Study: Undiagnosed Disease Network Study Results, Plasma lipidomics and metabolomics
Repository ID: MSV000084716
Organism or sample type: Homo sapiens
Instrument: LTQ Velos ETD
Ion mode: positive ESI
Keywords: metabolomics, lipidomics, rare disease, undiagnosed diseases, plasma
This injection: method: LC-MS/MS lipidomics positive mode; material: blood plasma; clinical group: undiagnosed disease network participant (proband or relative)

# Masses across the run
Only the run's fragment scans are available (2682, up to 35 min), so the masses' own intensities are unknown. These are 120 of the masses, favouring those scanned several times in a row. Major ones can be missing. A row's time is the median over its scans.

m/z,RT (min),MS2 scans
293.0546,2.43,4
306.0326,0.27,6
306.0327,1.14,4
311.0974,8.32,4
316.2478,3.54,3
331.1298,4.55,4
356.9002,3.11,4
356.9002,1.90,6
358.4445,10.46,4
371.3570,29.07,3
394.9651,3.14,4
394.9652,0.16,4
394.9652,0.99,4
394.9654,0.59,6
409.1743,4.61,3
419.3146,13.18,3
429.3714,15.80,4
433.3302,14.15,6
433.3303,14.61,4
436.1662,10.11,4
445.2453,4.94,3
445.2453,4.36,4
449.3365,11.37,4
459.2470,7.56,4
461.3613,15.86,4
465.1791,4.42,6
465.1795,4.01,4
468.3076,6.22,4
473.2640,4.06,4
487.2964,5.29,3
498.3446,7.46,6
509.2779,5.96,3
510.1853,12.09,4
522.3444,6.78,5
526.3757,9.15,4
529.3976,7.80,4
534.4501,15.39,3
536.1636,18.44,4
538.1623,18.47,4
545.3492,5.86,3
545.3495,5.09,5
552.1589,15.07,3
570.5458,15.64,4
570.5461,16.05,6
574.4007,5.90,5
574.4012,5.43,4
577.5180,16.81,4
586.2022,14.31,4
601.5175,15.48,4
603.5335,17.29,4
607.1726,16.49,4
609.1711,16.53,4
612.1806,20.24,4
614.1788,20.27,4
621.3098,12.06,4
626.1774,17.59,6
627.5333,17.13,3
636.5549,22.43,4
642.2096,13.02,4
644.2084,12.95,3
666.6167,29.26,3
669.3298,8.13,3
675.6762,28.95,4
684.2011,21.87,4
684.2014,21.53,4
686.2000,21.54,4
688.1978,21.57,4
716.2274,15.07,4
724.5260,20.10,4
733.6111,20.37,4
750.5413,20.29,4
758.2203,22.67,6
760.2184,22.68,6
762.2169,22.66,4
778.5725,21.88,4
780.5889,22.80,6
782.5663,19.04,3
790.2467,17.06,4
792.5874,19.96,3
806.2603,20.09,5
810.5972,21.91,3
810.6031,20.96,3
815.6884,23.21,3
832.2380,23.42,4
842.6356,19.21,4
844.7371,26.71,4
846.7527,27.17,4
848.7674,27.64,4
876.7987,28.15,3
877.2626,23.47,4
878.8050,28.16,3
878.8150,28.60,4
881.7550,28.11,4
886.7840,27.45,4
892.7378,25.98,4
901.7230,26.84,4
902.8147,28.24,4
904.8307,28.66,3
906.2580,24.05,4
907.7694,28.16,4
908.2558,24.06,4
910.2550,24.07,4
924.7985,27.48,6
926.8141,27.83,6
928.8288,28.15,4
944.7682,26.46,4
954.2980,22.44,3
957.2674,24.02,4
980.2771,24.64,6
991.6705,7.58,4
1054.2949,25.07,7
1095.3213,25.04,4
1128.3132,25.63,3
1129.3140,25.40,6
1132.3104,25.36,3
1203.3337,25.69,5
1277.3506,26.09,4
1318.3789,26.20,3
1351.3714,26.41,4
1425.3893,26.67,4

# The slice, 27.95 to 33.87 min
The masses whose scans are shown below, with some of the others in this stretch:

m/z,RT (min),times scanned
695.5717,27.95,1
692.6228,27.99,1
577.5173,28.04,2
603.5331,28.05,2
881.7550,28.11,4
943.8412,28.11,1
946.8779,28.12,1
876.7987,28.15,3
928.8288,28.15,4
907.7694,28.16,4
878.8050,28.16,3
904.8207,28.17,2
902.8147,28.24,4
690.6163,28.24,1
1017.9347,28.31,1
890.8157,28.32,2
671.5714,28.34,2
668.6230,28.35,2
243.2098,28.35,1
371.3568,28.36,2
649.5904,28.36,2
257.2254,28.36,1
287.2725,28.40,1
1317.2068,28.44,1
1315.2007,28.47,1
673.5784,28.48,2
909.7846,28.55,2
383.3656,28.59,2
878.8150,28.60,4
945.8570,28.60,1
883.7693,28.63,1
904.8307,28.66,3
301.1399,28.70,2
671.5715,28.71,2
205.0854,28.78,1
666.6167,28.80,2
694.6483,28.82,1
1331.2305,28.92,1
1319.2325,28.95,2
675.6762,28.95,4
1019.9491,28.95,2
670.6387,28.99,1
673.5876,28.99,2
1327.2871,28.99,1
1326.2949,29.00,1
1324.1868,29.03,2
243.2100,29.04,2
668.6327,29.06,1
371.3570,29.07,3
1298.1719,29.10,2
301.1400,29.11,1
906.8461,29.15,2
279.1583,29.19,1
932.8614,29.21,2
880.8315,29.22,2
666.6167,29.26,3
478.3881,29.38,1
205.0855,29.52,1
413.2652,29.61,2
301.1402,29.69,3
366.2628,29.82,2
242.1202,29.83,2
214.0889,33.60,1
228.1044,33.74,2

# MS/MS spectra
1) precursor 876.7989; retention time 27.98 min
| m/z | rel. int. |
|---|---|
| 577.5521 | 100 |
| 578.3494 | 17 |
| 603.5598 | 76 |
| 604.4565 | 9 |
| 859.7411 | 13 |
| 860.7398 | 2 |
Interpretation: Tentative composition C55H106NO6+.

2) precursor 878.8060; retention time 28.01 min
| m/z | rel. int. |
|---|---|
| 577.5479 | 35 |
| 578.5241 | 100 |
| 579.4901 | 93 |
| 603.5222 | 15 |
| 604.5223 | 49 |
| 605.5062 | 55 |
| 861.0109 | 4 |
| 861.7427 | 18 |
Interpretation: Tentative composition C55H106NO6+. What was isolated is the M+2 isotope of that ion.

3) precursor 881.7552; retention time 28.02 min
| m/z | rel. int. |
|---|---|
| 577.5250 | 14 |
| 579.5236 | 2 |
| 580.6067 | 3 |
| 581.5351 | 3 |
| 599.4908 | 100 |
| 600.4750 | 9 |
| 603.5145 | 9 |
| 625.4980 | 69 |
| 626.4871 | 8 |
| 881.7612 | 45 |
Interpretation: Ion formula C55H102NaO6+; adduct and structure open. A better scan would help confirm this. Much of the strong signal is not assigned to this ion.

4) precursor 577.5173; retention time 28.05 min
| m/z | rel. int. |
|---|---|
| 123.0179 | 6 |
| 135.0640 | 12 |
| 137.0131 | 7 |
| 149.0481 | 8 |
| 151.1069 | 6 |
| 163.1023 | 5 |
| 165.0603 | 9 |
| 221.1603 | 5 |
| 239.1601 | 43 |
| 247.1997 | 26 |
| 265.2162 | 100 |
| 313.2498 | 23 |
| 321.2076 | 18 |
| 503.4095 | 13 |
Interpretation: Tentative composition C37H69O4+.

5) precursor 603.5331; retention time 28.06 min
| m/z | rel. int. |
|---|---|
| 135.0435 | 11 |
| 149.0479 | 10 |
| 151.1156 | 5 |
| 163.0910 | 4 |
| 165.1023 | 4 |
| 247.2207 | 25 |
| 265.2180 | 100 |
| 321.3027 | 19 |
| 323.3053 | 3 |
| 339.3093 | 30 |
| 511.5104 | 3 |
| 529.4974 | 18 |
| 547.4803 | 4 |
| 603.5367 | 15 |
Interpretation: Tentative composition C39H71O4+. A better scan would help confirm this.

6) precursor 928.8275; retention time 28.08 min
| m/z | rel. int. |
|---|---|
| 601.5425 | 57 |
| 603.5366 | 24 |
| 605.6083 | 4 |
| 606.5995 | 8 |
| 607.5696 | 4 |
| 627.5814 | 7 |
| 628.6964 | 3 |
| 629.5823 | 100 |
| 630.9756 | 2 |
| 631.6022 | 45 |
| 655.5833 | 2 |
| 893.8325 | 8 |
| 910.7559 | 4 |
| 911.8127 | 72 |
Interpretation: Ion formula C59H110NO6+; adduct and structure open. A better scan would help confirm this.

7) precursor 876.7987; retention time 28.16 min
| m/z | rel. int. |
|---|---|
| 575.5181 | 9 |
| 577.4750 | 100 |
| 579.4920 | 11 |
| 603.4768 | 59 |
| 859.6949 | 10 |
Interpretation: Ion formula C55H106NO6+; adduct and structure open. A better scan would help confirm this.

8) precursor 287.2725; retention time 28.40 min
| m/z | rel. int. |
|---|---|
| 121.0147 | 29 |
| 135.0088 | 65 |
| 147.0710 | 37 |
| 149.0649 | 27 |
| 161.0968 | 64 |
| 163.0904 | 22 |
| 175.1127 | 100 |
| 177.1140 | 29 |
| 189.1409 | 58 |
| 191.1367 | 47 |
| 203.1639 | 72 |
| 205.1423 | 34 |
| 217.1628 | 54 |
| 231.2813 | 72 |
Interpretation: Ion formula C21H35+; adduct and structure open. A better scan would help confirm this. Much of the strong signal is not assigned to this ion.

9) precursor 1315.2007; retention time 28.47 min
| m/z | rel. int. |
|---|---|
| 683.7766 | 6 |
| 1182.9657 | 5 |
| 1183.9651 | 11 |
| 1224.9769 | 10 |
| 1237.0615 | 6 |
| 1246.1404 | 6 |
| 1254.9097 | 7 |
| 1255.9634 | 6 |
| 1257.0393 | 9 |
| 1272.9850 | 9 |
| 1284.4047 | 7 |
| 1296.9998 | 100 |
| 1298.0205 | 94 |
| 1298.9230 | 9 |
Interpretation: Tentative composition C90H156NO4+. Another ion of the same compound would help confirm this. Much of the strong signal is not assigned to this ion.

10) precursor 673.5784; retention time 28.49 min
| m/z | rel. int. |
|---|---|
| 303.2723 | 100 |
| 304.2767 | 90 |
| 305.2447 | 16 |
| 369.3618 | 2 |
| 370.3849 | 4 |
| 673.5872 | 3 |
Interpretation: Tentative composition C45H76NaO2+. Class: Steroids and steroid derivatives. What was isolated is the M+2 isotope of that ion.

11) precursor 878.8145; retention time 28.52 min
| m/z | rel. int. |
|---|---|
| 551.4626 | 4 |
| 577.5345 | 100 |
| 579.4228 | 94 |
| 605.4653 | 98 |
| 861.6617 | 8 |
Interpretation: Tentative composition C55H108NO6+. Much of the strong signal is not assigned to this ion.

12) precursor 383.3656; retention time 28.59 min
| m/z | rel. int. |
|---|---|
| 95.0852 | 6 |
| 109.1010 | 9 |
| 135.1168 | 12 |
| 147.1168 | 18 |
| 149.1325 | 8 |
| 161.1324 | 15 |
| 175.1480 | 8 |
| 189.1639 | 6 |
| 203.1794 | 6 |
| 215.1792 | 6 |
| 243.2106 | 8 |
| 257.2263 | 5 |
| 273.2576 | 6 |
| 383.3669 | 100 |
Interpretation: Ion formula C28H47+; adduct and structure open. Class: Steroids and steroid derivatives.
Peaks: 95.0852 C7H11+; 109.1010 C8H13+; 135.1168 C10H15+; 147.1168 C11H15+; 149.1325 C11H17+; 161.1324 C12H17+; 175.1480 C13H19+; 189.1639 C14H21+; 203.1794 C15H23+; 215.1792 C16H23+; 243.2106 C18H27+; 257.2263 C19H29+; 273.2576 C20H33+; 383.3669 C28H47+ precursor
Ranked candidates: Campesterol, CC(C)C(C)CCC(C)C1CCC2C3CC=C4CC(O)CCC4(C)C3CCC12C as [M+H-H2O]+, p=26%; 6alpha-hydroxycampestanol, CC(C)C(C)CCC(C)C1CCC2C3CC(O)C4CC(O)CCC4(C)C3CCC12C as [M+H-2H2O]+, p=4%; not listed, p=70%

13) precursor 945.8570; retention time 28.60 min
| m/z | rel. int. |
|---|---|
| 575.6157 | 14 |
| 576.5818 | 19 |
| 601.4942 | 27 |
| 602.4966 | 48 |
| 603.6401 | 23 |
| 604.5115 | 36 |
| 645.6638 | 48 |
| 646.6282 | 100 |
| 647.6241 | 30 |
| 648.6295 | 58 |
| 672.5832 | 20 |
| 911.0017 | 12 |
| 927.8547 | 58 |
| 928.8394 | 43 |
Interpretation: Tentative composition C59H113N2O6+. Another ion of the same compound would help confirm this.

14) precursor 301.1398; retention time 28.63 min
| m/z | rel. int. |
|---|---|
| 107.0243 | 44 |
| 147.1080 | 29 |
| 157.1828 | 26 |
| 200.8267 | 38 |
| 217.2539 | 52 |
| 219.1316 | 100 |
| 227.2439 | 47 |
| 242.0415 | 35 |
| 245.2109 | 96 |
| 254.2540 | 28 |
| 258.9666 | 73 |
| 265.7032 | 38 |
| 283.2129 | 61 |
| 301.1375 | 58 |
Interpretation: Tentative composition C16H22NaO4+. A better scan would help confirm this. Much of the strong signal is not assigned to this ion.

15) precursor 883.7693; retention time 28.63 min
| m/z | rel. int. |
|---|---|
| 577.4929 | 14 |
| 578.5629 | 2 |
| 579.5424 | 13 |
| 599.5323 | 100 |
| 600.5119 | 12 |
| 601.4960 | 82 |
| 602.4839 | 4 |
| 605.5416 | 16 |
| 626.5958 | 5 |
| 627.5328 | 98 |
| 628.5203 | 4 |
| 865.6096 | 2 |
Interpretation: Tentative composition C55H104NaO6+. A better scan would help confirm this.

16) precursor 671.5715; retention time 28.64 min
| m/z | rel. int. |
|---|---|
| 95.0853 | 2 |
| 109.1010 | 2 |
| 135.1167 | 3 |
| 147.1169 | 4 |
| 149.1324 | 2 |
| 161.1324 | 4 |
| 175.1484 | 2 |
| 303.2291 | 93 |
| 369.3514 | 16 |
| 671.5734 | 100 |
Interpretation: Tentatively the lipid CE 18:2 (C45H76O2, [M+Na]+).
Peaks: 147.1169 C11H15+; 161.1324 C12H17+; 303.2291 C18H32NaO2+; 369.3514 C27H45+; 671.5734 C45H76NaO2+ precursor

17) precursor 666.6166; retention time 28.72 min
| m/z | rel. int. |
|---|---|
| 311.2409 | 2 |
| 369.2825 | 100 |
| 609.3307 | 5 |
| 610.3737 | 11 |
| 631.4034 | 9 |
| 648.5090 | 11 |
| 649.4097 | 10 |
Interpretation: Comes out with scan 16, and the two masses fit one molecule, C45H76O2, as [M+Na]+ there and [M+NH4]+ here. That would make the ion C45H80NO2+.

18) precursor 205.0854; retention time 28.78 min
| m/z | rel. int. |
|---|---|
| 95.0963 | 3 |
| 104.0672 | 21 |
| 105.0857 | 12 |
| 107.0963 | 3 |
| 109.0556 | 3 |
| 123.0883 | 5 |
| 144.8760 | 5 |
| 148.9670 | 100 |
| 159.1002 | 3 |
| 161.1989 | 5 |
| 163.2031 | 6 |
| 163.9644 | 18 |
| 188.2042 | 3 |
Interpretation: Ion formula C12H13O3+; adduct and structure open. A better scan would help confirm this. Much of the strong signal is not assigned to this ion.

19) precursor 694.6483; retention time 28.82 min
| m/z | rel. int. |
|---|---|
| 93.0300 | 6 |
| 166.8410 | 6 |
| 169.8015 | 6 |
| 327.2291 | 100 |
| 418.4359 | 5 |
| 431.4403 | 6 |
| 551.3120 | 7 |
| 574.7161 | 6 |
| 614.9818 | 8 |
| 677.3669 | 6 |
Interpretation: Tentative composition C47H84NO2+. A better scan would help confirm this.

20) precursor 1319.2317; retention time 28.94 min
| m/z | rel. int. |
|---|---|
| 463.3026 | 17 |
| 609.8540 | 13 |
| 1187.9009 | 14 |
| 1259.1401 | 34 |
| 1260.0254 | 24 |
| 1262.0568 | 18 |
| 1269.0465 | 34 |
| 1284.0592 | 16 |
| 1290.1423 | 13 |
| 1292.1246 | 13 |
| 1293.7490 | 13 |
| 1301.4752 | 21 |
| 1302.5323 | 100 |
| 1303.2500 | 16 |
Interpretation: Ion formula C90H160NO4+; adduct and structure open. Another ion of the same compound would help confirm this. Much of the strong signal is not assigned to this ion.

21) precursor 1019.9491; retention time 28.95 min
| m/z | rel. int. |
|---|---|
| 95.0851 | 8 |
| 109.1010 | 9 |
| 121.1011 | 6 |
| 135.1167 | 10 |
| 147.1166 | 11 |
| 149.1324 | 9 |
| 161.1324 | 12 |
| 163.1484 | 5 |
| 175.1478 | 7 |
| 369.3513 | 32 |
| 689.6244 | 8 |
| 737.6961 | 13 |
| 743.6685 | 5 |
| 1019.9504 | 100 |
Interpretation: Likely formula C72H122O2 ([M+H]+, ion C72H123O2+). A better scan would help confirm this.
Peaks: 95.0851 C7H11+; 109.1010 C8H13+; 121.1011 C9H13+; 135.1167 C10H15+; 147.1166 C11H15+; 149.1324 C11H17+; 161.1324 C12H17+; 163.1484 C12H19+; 175.1478 C13H19+; 369.3513 C27H45+; 689.6244 C48H81O2+; 737.6961 C54H89+; 743.6685 C52H87O2+; 1019.9504 C72H123O2+ precursor
Ranked candidates for C72H122O2 [M+H]+: CC(C)CCCC(C)C1CCC2C3CC=C4CC(CCCCCCCCC=CCCCCCCCC(=O)OC5CCC6(C)C(=CCC7C6CCC6(C)C(C(C)CCCC(C)C)CCC76)C5)CCC4(C)C3CCC12C, p=25%; not listed, p=75%

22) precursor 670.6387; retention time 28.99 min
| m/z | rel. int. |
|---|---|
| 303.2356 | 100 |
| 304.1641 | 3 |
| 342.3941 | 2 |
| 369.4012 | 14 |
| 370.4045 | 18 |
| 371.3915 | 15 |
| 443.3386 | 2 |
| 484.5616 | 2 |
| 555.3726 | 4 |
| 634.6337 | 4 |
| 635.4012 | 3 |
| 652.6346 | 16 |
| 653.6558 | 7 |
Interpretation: Tentative composition C45H82NO2+. What was isolated is the M+2 isotope of that ion.

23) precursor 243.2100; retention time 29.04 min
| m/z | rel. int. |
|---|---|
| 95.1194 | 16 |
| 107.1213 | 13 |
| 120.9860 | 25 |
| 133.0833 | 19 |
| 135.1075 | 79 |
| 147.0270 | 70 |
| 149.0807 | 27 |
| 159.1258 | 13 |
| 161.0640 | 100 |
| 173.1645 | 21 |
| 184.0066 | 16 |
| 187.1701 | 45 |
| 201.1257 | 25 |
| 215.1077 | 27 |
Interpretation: Ion formula C18H27+; adduct and structure open. A better scan would help confirm this. Much of the strong signal is not assigned to this ion.

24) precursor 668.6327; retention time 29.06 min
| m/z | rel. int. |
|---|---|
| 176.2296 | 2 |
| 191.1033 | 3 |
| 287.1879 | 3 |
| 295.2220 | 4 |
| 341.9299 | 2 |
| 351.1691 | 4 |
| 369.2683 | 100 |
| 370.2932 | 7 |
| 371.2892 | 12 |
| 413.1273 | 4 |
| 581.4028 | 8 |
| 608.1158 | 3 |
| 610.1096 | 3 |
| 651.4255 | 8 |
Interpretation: Tentative composition C45H82NO2+. A better scan would help confirm this. Much of the strong signal is not assigned to this ion.

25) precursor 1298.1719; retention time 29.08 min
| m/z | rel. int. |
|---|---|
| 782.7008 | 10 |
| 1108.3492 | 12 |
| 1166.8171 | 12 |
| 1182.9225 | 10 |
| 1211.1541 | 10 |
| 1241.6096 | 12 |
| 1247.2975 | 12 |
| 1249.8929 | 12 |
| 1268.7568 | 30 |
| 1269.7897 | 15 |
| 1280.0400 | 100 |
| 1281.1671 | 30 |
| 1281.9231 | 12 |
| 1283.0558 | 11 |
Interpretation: Tentative composition C90H153O4+. Another ion of the same compound would help confirm this.

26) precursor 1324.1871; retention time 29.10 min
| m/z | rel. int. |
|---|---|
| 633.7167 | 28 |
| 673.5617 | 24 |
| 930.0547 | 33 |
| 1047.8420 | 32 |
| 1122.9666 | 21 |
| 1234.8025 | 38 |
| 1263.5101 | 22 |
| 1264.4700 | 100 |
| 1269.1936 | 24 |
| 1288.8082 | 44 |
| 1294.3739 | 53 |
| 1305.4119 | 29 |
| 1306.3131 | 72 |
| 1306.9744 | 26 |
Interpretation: Ion formula C90H156NaO4+; adduct and structure open. Another ion of the same compound would help confirm this.

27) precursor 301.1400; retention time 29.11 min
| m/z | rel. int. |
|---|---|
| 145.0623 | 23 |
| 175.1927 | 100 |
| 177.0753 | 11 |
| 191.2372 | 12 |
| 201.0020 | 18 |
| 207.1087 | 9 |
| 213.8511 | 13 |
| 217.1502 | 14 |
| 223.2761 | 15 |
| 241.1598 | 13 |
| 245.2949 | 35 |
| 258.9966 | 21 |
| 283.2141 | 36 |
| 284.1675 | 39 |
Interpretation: Tentative composition C16H22NaO4+. A better scan would help confirm this. Much of the strong signal is not assigned to this ion.

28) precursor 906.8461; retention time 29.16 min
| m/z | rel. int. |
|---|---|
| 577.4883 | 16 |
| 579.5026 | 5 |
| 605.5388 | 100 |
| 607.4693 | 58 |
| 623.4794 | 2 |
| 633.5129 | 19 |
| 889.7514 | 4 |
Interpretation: Tentative composition C57H112NO6+.
Peaks: 605.5388 C38H71NO4+•

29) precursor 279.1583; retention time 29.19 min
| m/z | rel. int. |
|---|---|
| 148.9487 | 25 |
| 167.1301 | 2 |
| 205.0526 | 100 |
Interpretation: Tentative composition C16H23O4+. Much of the strong signal is not assigned to this ion.

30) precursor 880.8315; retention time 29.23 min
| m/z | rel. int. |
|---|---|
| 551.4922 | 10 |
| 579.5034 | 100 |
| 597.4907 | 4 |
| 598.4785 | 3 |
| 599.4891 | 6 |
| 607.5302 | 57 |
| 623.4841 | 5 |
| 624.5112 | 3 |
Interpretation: Tentative composition C55H110NO6+. Much of the strong signal is not assigned to this ion.

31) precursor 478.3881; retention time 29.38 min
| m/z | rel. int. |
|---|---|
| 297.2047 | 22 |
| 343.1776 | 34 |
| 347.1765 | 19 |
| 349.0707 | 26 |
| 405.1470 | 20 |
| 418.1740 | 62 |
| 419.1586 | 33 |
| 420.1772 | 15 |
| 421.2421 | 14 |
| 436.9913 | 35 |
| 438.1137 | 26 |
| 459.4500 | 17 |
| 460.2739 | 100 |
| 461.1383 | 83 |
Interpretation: Tentative composition C29H52NO4+. A better scan would help confirm this. Much of the strong signal is not assigned to this ion.

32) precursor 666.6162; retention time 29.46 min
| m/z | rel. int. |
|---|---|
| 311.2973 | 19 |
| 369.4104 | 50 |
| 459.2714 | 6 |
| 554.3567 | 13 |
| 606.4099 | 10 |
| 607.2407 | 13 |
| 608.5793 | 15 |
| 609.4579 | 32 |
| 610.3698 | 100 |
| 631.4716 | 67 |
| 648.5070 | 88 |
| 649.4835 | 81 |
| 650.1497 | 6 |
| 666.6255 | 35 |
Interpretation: Tentative composition C45H80NO2+. A better scan would help confirm this. Much of the strong signal is not assigned to this ion.

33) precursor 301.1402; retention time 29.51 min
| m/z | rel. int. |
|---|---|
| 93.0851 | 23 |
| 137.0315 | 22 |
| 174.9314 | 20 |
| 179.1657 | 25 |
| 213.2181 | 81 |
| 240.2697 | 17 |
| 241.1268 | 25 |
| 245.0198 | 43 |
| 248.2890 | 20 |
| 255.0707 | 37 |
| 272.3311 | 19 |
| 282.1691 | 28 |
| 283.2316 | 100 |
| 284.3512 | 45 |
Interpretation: Tentative composition C16H22NaO4+. A better scan would help confirm this. Much of the strong signal is not assigned to this ion.

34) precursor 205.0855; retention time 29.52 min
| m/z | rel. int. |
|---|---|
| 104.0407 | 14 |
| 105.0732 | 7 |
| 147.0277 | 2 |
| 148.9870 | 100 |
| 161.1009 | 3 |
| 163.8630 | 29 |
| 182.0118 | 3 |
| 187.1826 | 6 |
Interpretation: Tentative composition C12H13O3+. A better scan would help confirm this. Much of the strong signal is not assigned to this ion.

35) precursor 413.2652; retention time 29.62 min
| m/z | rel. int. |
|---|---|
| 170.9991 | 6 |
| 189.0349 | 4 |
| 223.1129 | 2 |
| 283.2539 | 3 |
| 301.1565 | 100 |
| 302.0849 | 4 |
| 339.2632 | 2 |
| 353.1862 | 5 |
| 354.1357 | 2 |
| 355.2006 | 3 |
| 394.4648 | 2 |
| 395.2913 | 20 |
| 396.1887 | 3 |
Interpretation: Tentative composition C24H38NaO4+. A better scan would help confirm this. Much of the strong signal is not assigned to this ion.

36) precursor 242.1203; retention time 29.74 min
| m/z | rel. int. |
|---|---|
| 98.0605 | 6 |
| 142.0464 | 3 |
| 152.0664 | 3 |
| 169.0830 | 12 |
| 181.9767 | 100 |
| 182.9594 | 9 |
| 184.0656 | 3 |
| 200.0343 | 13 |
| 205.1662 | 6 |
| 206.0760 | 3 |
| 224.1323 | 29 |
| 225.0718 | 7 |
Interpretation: Tentative composition C12H20NO2S+. A better scan would help confirm this. Much of the strong signal is not assigned to this ion.

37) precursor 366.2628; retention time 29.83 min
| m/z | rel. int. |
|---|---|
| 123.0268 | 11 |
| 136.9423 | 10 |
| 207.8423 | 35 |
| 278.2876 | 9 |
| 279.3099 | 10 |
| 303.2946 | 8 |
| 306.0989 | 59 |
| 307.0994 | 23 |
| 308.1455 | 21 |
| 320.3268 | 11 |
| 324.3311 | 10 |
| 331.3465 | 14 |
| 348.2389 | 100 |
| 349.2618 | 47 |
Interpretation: Tentative composition C21H36NO4+. Much of the strong signal is not assigned to this ion.

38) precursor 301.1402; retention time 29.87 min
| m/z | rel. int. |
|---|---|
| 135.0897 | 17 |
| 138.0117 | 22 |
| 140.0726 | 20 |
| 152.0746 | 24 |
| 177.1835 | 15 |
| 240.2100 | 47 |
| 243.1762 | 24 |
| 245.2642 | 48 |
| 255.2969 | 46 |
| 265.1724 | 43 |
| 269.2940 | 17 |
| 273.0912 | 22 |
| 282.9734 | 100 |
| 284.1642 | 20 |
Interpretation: Tentative composition C16H22NaO4+. A better scan would help confirm this. Much of the strong signal is not assigned to this ion.

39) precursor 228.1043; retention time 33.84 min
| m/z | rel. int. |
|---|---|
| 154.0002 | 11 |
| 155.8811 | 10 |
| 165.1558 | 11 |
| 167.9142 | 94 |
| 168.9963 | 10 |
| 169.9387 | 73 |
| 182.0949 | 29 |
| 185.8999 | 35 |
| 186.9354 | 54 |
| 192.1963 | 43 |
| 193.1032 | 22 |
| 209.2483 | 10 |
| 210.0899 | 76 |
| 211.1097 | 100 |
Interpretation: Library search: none. No confident formula.

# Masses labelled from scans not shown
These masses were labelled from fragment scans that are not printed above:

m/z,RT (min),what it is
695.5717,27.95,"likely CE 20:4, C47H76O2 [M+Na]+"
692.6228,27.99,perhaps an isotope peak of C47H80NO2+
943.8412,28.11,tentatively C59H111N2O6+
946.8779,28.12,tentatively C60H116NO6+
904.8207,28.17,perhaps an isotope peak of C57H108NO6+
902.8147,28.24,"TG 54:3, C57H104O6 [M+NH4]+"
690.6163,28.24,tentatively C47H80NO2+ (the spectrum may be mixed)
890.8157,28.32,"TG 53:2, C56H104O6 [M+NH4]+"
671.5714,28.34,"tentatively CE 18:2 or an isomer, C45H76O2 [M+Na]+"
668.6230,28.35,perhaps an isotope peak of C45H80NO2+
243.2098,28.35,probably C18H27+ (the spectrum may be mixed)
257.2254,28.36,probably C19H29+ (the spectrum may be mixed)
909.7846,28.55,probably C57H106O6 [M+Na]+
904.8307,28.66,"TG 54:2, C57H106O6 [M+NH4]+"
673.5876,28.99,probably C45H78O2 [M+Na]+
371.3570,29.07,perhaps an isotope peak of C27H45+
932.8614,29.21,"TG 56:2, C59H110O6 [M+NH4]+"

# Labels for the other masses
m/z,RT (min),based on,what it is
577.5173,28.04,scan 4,tentatively C37H69O4+
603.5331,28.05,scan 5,tentatively C39H71O4+
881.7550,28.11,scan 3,probably C55H102NaO6+ (the spectrum may be mixed)
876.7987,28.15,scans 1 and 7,tentatively C55H106NO6+
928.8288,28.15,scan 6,probably C59H110NO6+
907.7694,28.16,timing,probably [M+Na]+ of the molecule that gives 902.8147 (TG 54:3)
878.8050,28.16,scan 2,perhaps an isotope peak of C55H106NO6+
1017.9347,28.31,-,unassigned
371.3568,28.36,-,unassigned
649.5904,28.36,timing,probably [M+H]+ of the molecule that gives 671.5714 (tentatively CE 18:2 or an isomer)
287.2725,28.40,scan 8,probably C21H35+ (the spectrum may be mixed)
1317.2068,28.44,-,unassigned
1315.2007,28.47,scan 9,tentatively C90H156NO4+ (the spectrum may be mixed)
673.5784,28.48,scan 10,perhaps an isotope peak of C45H76NaO2+
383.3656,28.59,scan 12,C28H47+
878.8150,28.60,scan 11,tentatively C55H108NO6+ (the spectrum may be mixed)
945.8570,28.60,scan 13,tentatively C59H113N2O6+
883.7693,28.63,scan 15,tentatively C55H104NaO6+
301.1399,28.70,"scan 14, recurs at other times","tentatively C16H22NaO4+ (the spectrum may be mixed) (perhaps background, or a peak's tail)"
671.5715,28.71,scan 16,"tentatively CE 18:2, C45H76O2 [M+Na]+"
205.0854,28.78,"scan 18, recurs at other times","probably C12H13O3+ (the spectrum may be mixed) (perhaps background, or a peak's tail)"
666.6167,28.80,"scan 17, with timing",probably [M+NH4]+ of the molecule that gives 671.5715 (tentatively CE 18:2)
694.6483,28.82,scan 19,tentatively C47H84NO2+
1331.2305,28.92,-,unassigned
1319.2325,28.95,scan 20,probably C90H160NO4+ (the spectrum may be mixed)
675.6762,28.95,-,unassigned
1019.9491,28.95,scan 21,probably C72H122O2 [M+H]+
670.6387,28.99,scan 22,perhaps an isotope peak of C45H82NO2+
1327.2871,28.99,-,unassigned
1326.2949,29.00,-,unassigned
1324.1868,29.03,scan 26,probably C90H156NaO4+
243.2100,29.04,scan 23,probably C18H27+ (the spectrum may be mixed)
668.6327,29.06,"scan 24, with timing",probably [M+NH4]+ of the molecule that gives 673.5876 (C45H78O2)
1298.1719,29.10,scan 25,tentatively C90H153O4+
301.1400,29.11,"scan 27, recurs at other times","tentatively C16H22NaO4+ (the spectrum may be mixed) (perhaps background, or a peak's tail)"
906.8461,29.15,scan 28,tentatively C57H112NO6+
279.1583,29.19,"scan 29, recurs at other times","tentatively C16H23O4+ (the spectrum may be mixed) (perhaps background, or a peak's tail)"
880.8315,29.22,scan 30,tentatively C55H110NO6+ (the spectrum may be mixed)
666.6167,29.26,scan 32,tentatively C45H80NO2+ (the spectrum may be mixed)
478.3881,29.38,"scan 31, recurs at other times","tentatively C29H52NO4+ (the spectrum may be mixed) (perhaps background, or a peak's tail)"
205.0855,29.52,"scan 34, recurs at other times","tentatively C12H13O3+ (the spectrum may be mixed) (perhaps background, or a peak's tail)"
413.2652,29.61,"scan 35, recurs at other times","tentatively C24H38NaO4+ (the spectrum may be mixed) (perhaps background, or a peak's tail)"
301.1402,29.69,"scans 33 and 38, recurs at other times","tentatively C16H22NaO4+ (the spectrum may be mixed) (perhaps background, or a peak's tail)"
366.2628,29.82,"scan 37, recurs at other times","tentatively C21H36NO4+ (the spectrum may be mixed) (perhaps background, or a peak's tail)"
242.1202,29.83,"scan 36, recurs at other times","tentatively C12H20NO2S+ (the spectrum may be mixed) (perhaps background, or a peak's tail)"
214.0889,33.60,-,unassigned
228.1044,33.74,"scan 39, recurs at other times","unassigned (perhaps background, or a peak's tail)"

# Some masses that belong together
- At 28.24 min, 2 masses probably come from one molecule, TG 54:3 (C57H104O6): 902.8147 [M+NH4]+ and 907.7694 [M+Na]+.
- At 28.34 min, 2 masses probably come from one molecule, tentatively CE 18:2 or an isomer (C45H76O2): 671.5714 [M+Na]+ and 649.5904 [M+H]+.
- At 28.71 min, 2 masses probably come from one molecule, tentatively CE 18:2 (C45H76O2): 671.5715 [M+Na]+ and 666.6167 [M+NH4]+.
- At 28.99 min, 2 masses probably come from one molecule, C45H78O2: 673.5876 [M+Na]+ and 668.6327 [M+NH4]+.